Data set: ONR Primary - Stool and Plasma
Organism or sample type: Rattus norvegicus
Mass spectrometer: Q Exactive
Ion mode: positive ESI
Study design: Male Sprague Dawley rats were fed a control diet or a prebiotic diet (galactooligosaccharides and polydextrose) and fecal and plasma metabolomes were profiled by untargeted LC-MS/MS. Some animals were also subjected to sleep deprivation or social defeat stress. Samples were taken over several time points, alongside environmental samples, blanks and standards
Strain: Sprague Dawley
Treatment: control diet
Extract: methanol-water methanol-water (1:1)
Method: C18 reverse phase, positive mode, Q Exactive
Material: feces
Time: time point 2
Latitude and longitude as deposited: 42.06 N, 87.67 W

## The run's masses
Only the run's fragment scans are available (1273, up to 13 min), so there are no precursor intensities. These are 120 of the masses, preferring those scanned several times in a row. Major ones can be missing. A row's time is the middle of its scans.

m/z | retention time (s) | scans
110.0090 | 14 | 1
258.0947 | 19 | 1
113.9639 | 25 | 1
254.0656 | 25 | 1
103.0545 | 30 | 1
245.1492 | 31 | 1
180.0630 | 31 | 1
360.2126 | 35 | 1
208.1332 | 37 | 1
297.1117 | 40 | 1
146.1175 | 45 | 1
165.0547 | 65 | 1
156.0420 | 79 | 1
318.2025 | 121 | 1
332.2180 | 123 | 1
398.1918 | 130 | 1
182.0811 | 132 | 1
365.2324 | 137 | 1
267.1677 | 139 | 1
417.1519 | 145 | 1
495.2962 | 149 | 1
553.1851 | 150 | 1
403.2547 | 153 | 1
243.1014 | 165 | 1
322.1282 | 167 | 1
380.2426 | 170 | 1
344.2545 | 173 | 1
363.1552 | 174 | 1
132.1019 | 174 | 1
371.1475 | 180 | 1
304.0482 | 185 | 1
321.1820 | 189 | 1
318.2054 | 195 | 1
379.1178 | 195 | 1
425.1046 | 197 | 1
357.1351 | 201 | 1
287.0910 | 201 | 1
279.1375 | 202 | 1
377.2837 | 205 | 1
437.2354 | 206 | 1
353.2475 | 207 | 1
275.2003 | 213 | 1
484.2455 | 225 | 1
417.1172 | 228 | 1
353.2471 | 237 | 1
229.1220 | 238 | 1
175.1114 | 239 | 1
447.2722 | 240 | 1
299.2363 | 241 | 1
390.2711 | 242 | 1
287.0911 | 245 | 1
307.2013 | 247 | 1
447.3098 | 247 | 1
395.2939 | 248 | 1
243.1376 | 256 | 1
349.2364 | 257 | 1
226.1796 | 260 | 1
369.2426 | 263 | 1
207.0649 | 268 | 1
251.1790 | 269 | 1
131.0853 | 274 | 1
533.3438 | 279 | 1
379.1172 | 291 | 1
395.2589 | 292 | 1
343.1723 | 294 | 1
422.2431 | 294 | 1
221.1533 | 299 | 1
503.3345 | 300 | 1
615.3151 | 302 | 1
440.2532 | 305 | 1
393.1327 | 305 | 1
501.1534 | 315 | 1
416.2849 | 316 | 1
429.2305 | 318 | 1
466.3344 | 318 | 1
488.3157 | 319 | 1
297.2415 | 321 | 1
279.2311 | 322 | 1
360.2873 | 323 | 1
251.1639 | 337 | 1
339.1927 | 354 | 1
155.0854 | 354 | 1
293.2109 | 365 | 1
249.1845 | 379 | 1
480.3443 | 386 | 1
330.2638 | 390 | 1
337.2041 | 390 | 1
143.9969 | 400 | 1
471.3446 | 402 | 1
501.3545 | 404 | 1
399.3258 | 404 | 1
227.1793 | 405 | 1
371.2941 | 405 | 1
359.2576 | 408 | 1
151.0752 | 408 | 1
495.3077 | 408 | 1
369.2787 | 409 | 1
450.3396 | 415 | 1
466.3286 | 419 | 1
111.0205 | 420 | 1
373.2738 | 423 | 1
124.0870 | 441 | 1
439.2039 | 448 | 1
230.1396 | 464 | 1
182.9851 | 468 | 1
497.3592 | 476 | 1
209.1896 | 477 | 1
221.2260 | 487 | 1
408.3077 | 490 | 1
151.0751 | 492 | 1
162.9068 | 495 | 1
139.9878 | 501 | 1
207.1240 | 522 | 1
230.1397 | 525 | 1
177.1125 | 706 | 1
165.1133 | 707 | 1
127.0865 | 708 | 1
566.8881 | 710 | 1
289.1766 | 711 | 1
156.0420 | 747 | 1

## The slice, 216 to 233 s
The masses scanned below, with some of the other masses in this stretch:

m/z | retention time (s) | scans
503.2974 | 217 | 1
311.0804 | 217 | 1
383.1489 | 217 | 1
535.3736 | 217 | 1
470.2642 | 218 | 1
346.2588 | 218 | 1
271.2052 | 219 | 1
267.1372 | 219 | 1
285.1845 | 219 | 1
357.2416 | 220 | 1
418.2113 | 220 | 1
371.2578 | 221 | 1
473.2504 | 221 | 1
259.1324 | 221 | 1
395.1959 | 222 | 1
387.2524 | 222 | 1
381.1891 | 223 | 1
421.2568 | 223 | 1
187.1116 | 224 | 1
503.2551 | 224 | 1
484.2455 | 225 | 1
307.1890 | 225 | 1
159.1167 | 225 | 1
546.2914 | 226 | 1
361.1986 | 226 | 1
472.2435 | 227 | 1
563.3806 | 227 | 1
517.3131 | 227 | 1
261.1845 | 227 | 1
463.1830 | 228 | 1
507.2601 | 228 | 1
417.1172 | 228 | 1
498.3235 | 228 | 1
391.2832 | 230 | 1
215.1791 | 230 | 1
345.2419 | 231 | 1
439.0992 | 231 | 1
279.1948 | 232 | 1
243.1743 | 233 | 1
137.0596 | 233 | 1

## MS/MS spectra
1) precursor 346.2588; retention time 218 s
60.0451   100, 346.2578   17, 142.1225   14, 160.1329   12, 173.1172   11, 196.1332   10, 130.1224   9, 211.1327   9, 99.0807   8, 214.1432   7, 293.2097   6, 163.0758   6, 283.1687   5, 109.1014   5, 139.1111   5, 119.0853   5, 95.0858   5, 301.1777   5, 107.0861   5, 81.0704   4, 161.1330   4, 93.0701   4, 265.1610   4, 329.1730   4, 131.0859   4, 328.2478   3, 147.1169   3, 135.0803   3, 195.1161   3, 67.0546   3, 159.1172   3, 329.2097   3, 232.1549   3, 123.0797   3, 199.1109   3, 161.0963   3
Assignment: By mass alone: 173.1172 C9H17O3+, 142.1225 C8H16NO+, 130.1224 C7H16NO+, 109.1014 C8H13+, 99.0807 C6H11O+.

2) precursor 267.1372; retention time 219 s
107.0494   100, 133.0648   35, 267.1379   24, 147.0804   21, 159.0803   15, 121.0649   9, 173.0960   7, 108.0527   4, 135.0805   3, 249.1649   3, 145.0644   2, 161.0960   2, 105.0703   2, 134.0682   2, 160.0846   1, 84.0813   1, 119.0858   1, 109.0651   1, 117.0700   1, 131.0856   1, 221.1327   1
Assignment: Likely formula C18H18O2 ([M+H]+, ion C18H19O2+). Confidence 0.79.
Peaks: 267.1379: C18H19O2+ (precursor); 173.0960: C12H13O+; 159.0803: C11H11O+; 147.0804: C10H11O+; 133.0648: C9H9O+; 121.0649: C8H9O+; 107.0494: C7H7O+
Ranked candidates for C18H18O2 [M+H]+: 4b,5,6,10b,11,12-hexahydrochrysene-2,8-diol, Oc1ccc2c(c1)CCC1c3ccc(O)cc3CCC21: 0.08; Oc1ccc2c(c1)CCC1(C2)Cc2ccc(O)cc2C1: 0.05; Oc1ccc2c(c1)CC1(CC2)Cc2ccc(O)cc2C1: 0.04; not listed: 0.83

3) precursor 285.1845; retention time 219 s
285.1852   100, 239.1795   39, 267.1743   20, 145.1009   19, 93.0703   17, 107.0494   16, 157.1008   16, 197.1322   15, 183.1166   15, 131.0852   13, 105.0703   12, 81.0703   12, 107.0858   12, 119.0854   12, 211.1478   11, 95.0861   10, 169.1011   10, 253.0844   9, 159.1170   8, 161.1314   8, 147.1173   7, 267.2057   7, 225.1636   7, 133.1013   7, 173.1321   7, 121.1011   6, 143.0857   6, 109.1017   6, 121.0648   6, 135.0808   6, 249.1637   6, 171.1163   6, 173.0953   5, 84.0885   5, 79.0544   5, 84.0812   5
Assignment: Neutral losses: H2O to 267.1743, 2 H2O to 249.1637, CH2O2 to 239.1795, C2H4O2 to 225.1636. By mass alone: 173.1321 C13H17+, 169.1011 C13H13+, 159.1170 C12H15+, 157.1008 C12H13+, 147.1173 C11H15+, 145.1009 C11H13+, 143.0857 C11H11+, 135.0808 C9H11O+, 133.1013 C10H13+, 131.0852 C10H11+, 121.1011 C9H13+, 121.0648 C8H9O+, 119.0854 C9H11+, 109.1017 C8H13+, 107.0858 C8H11+, 107.0494 C7H7O+, 105.0703 C8H9+, 95.0861 C7H11+, 93.0703 C7H9+, 84.0812 C5H10N+, 81.0703 C6H9+, 79.0544 C6H7+.

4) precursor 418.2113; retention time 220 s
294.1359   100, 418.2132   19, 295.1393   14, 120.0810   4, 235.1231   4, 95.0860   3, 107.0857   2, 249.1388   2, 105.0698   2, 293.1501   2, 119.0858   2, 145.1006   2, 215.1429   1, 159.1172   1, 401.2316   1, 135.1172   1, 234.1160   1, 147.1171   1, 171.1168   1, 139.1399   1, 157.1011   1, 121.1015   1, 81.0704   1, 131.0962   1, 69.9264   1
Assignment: Unknown.

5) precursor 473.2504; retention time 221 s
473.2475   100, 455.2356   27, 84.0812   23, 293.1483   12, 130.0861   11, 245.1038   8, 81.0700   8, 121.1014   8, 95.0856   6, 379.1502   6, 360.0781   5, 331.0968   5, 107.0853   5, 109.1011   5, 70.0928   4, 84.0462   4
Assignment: By mass alone: 130.0861 C6H12NO2+, 121.1014 C9H13+, 109.1011 C8H13+, 107.0853 C8H11+, 95.0856 C7H11+, 84.0812 C5H10N+, 81.0700 C6H9+. Often a marker: 84.0812 (lysine or pipecolate immonium); isomers are possible.

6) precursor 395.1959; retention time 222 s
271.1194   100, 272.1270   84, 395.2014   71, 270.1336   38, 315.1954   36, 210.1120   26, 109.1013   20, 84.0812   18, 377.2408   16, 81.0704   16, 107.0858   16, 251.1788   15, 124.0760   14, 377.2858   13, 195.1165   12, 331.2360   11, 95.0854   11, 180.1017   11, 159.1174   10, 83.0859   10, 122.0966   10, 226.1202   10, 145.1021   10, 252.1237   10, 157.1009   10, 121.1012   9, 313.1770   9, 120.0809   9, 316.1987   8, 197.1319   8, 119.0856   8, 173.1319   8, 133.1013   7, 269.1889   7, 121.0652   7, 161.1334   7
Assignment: By mass alone: 159.1174 C12H15+, 157.1009 C12H13+, 133.1013 C10H13+, 124.0760 C7H10NO+, 122.0966 C8H12N+, 121.1012 C9H13+, 121.0652 C8H9O+, 120.0809 C8H10N+, 119.0856 C9H11+, 109.1013 C8H13+, 107.0858 C8H11+, 95.0854 C7H11+, 84.0812 C5H10N+, 83.0859 C6H11+, 81.0704 C6H9+. Often a marker: 84.0812 (lysine or pipecolate immonium); isomers are possible.

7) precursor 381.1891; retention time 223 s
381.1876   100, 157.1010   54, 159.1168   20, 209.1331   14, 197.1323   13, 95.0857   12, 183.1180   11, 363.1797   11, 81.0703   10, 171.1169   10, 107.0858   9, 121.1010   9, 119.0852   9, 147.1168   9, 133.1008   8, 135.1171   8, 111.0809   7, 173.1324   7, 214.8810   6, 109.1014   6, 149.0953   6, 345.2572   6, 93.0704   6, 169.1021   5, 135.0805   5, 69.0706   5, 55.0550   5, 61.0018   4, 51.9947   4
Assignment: Formula candidates: C20H29O7+, score 0.73. The first would be C20H28O7 as [M+H]+. Under C20H29O7+: assigned ions: 363.1797 C20H27O6+, 209.1331 C16H17+, 197.1323 C15H17+, 183.1180 C14H15+, 173.1324 C13H17+, 171.1169 C13H15+, 169.1021 C13H13+, 159.1168 C12H15+, 157.1010 C12H13+, 149.0953 C10H13O+, 147.1168 C11H15+, 135.1171 C10H15+, 135.0805 C9H11O+, 133.1008 C10H13+, 121.1010 C9H13+, 119.0852 C9H11+, 111.0809 C7H11O+, 109.1014 C8H13+, 107.0858 C8H11+, 95.0857 C7H11+, 93.0704 C7H9+, 81.0703 C6H9+, 69.0706 C5H9+, 55.0550 C4H7+. Neutral losses: H2O to 363.1797.

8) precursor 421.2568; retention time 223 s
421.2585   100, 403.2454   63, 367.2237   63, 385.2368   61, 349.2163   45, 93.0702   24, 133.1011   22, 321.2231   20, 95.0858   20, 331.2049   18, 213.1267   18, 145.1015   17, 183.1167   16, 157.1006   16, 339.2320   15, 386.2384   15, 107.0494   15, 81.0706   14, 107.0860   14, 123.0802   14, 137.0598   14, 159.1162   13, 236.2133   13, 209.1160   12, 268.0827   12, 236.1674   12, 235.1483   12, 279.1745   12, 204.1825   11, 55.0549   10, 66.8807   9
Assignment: Composition C24H37O6+; not identified further. Confidence 1.00. Class: Steroids and steroid derivatives.
Peaks: 421.2585: C24H37O6+ (precursor); 385.2368: C24H33O4+; 349.2163: C24H29O2+; 339.2320: C23H31O2+; 331.2049: C24H27O+; 213.1267: C15H17O+; 183.1167: C14H15+; 159.1162: C12H15+; 157.1006: C12H13+; 145.1015: C11H13+; 137.0598: C8H9O2+; 133.1011: C10H13+; 123.0802: C8H11O+; 107.0860: C8H11+; 107.0494: C7H7O+; 95.0858: C7H11+; 93.0702: C7H9+; 81.0706: C6H9+; 55.0549: C4H7+

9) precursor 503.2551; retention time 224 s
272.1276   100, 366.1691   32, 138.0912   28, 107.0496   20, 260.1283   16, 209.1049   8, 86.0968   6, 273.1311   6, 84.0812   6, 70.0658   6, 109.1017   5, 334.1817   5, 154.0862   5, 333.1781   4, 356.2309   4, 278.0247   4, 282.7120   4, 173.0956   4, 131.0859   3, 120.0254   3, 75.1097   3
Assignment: Best ion formula, uncertain: C30H35N2O5+. Confidence 0.64.
Peaks: 366.1691: C22H24NO4+; 272.1276: C16H18NO3+; 260.1283: C15H18NO3+; 154.0862: C8H12NO2+; 138.0912: C8H12NO+; 109.1017: C8H13+; 107.0496: C7H7O+; 86.0968: C5H12N+; 84.0812: C5H10N+; 70.0658: C4H8N+

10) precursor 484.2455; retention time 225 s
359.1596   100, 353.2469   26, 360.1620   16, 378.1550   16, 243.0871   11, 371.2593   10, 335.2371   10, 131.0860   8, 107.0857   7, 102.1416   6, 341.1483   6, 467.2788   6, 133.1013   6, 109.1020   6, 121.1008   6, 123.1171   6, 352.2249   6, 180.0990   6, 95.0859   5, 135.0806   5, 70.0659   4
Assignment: Best ion formula, uncertain: C26H34N3O6+. This scan alone may not settle the call. Confidence 0.70.
Peaks: 359.1596: C19H23N2O5+; 353.2469: C24H33O2+; 335.2371: C24H31O+; 243.0871: C11H15O6+; 180.0990: C5H14N3O4+; 135.0806: C9H11O+; 133.1013: C10H13+; 131.0860: C10H11+; 123.1171: C9H15+; 121.1008: C9H13+; 109.1020: C8H13+; 107.0857: C8H11+; 95.0859: C7H11+; 70.0659: C4H8N+

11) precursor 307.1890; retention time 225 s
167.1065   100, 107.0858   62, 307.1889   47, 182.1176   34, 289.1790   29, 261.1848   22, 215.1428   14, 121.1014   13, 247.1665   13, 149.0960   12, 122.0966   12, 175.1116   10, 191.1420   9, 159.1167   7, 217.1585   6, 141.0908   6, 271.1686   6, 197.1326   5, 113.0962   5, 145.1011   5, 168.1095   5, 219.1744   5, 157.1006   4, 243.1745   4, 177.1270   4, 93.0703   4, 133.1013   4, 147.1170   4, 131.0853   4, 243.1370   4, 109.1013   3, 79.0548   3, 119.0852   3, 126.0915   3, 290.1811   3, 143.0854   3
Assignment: Best ion formula, uncertain: C18H27O4+. Confidence 0.80.
Peaks: 307.1889: C18H27O4+ (precursor); 271.1686: C18H23O2+; 261.1848: C17H25O2+; 243.1745: C17H23O+; 219.1744: C15H23O+; 217.1585: C15H21O+; 215.1428: C15H19O+; 197.1326: C15H17+; 177.1270: C12H17O+; 175.1116: C12H15O+; 167.1065: C10H15O2+; 159.1167: C12H15+; 157.1006: C12H13+; 149.0960: C10H13O+; 147.1170: C11H15+; 145.1011: C11H13+; 141.0908: C8H13O2+; 133.1013: C10H13+; 131.0853: C10H11+; 121.1014: C9H13+; 113.0962: C7H13O+; 107.0858: C8H11+; 93.0703: C7H9+

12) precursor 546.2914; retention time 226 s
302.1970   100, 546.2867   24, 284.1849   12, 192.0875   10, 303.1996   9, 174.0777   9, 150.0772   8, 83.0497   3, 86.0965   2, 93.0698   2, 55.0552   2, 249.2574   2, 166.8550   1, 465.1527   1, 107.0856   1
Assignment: Formula candidates: C27H40N5O7+, score 0.12. By mass alone: 174.0777 C8H8N5+, 150.0772 C6H8N5+.

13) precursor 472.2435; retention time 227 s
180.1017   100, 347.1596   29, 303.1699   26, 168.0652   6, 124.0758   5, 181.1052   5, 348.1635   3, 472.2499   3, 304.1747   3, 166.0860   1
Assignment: Formula candidates: C25H34N3O6+, score 0.50. The first would be C25H33N3O6 as [M+H]+. Under C25H34N3O6+: assigned product ions: 347.1596 C18H23N2O5+, 303.1699 C17H23N2O3+, 180.1017 C10H14NO2+, 168.0652 C8H10NO3+, 124.0758 C7H10NO+.

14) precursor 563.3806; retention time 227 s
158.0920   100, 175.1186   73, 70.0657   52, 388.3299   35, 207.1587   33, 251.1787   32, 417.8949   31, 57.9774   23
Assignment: By mass alone: 158.0920 C6H12N3O2+, 70.0657 C4H8N+. Often a marker: 70.0657 (proline immonium); isomers are possible.

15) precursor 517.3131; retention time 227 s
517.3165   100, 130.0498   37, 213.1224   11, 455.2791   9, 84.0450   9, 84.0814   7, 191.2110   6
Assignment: By mass alone: 130.0498 C5H8NO3+, 84.0814 C5H10N+, 84.0450 C4H6NO+. Often a marker: 84.0814 (lysine or pipecolate immonium), 84.0450 (glutamate or glutamine fragment); isomers are possible.

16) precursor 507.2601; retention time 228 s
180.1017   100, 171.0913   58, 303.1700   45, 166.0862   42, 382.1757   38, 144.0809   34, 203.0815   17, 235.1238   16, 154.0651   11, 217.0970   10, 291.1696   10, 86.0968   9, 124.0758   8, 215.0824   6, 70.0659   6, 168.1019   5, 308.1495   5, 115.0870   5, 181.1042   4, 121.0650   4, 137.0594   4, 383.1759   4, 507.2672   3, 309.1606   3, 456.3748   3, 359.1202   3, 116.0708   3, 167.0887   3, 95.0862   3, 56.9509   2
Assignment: Formula candidates: C28H35N4O5+, score 0.09. By mass alone: 171.0913 C11H11N2+, 144.0809 C10H10N+, 124.0758 C7H10NO+, 86.0968 C5H12N+.

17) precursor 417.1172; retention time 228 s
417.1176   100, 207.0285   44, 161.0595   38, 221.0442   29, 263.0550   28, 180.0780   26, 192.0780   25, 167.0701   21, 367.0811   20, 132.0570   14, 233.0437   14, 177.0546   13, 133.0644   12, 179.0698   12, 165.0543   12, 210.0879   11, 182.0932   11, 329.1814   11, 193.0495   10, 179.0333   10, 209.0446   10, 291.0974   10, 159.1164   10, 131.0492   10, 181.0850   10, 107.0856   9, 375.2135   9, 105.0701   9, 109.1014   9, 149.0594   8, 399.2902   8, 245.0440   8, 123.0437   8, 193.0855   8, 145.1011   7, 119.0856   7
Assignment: Likely formula C21H20O9 ([M+H]+, ion C21H21O9+). Confidence 0.97.
Peaks: 417.1176: C21H21O9+ (precursor); 367.0811: C20H15O7+; 263.0550: C13H11O6+; 245.0440: C13H9O5+; 233.0437: C12H9O5+; 221.0442: C11H9O5+; 209.0446: C10H9O5+; 207.0285: C10H7O5+; 193.0855: C11H13O3+; 193.0495: C10H9O4+; 192.0780: C11H12O3+•; 182.0932: C10H14O3+•; 180.0780: C10H12O3+•; 179.0698: C10H11O3+; 179.0333: C9H7O4+; 177.0546: C10H9O3+; 167.0701: C9H11O3+; 165.0543: C9H9O3+; 161.0595: C10H9O2+; 159.1164: C12H15+; 149.0594: C9H9O2+; 145.1011: C11H13+; 133.0644: C9H9O+; 132.0570: C9H8O+•; 131.0492: C9H7O+; 123.0437: C7H7O2+; 119.0856: C9H11+; 109.1014: C8H13+; 107.0856: C8H11+; 105.0701: C8H9+
Ranked candidates for C21H20O9 [M+H]+: Cleomiscosin C, COc1cc(C2Oc3c(OC)cc4ccc(=O)oc4c3OC2CO)cc(OC)c1O: 0.14; Clemiscosin D, COc1cc(C2Oc3c(c(OC)cc4ccc(=O)oc34)OC2CO)cc(OC)c1O: 0.07; Aleuritin, COc1cc(C2Oc3c(OC)cc4oc(=O)ccc4c3OC2CO)cc(OC)c1O: 0.04; not listed: 0.75

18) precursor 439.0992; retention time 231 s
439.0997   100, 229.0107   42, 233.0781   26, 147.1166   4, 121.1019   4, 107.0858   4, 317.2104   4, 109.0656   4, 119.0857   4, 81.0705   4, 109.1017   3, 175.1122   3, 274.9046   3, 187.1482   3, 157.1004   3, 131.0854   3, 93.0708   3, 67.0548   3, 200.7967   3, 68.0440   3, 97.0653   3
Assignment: Elutes with scan 17, and the two masses fit one molecule, C21H20O9, as [M+H]+ there and [M+Na]+ here. Tentatively Cleomiscosin C, COc1cc(C2Oc3c(OC)cc4ccc(=O)oc4c3OC2CO)cc(OC)c1O or a related isomer (C21H20O9, [M+Na]+). Confidence 0.51.
Peaks: 439.0997: C21H20NaO9+ (precursor); 233.0781: C11H14NaO4+; 229.0107: C10H6NaO5+; 175.1122: C12H15O+; 157.1004: C12H13+; 147.1166: C11H15+; 131.0854: C10H11+; 121.1019: C9H13+; 119.0857: C9H11+; 109.1017: C8H13+; 109.0656: C7H9O+; 107.0858: C8H11+; 97.0653: C6H9O+; 93.0708: C7H9+; 81.0705: C6H9+; 67.0548: C5H7+
Ranked candidates for C21H20O9 [M+Na]+: Cleomiscosin C, COc1cc(C2Oc3c(OC)cc4ccc(=O)oc4c3OC2CO)cc(OC)c1O: 0.11; Aleuritin, COc1cc(C2Oc3c(OC)cc4oc(=O)ccc4c3OC2CO)cc(OC)c1O: 0.08; Clemiscosin D, COc1cc(C2Oc3c(c(OC)cc4ccc(=O)oc34)OC2CO)cc(OC)c1O: 0.04; not listed: 0.77

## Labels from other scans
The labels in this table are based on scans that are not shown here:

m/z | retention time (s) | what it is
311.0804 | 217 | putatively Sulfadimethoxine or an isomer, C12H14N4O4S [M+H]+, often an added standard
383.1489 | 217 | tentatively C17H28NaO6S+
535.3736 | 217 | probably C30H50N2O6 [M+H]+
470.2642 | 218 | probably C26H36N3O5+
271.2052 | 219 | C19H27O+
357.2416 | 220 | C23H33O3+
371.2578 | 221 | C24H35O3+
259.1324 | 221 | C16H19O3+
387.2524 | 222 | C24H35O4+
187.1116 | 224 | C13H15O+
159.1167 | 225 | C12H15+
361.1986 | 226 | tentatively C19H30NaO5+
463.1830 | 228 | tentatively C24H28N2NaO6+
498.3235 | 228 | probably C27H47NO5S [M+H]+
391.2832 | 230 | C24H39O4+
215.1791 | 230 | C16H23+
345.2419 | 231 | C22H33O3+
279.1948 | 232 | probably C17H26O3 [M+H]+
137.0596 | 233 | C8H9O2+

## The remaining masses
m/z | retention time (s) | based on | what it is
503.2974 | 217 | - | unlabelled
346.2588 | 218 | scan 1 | unlabelled
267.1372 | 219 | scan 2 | probably C18H18O2 [M+H]+
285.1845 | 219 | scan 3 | unlabelled
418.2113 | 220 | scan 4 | unlabelled
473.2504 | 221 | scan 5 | unlabelled
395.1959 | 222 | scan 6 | unlabelled
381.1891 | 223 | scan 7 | unlabelled
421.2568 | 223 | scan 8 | C24H37O6+
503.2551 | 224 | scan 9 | tentatively C30H35N2O5+
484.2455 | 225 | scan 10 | tentatively C26H34N3O6+
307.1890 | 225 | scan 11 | tentatively C18H27O4+
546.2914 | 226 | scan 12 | unlabelled
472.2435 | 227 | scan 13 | unlabelled
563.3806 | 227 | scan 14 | unlabelled
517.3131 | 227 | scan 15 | unlabelled
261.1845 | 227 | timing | probably [M+H-H2O]+ of the molecule that gives 279.1948 (C17H26O3)
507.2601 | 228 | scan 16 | unlabelled
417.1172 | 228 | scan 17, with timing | probably [M+H]+ of the molecule that gives 439.0992 (tentatively Cleomiscosin C or an isomer)
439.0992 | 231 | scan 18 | tentatively Cleomiscosin C or an isomer, C21H20O9 [M+Na]+
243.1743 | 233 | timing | probably [M+H-2H2O]+ of the molecule that gives 279.1948 (C17H26O3)

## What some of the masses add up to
- At 231 s, 2 masses probably come from one molecule, tentatively Cleomiscosin C or an isomer (C21H20O9): 439.0992 [M+Na]+ and 417.1172 [M+H]+.
- At 232 s, 3 masses probably come from one molecule, C17H26O3: 279.1948 [M+H]+, 261.1845 [M+H-H2O]+ and 243.1743 [M+H-2H2O]+.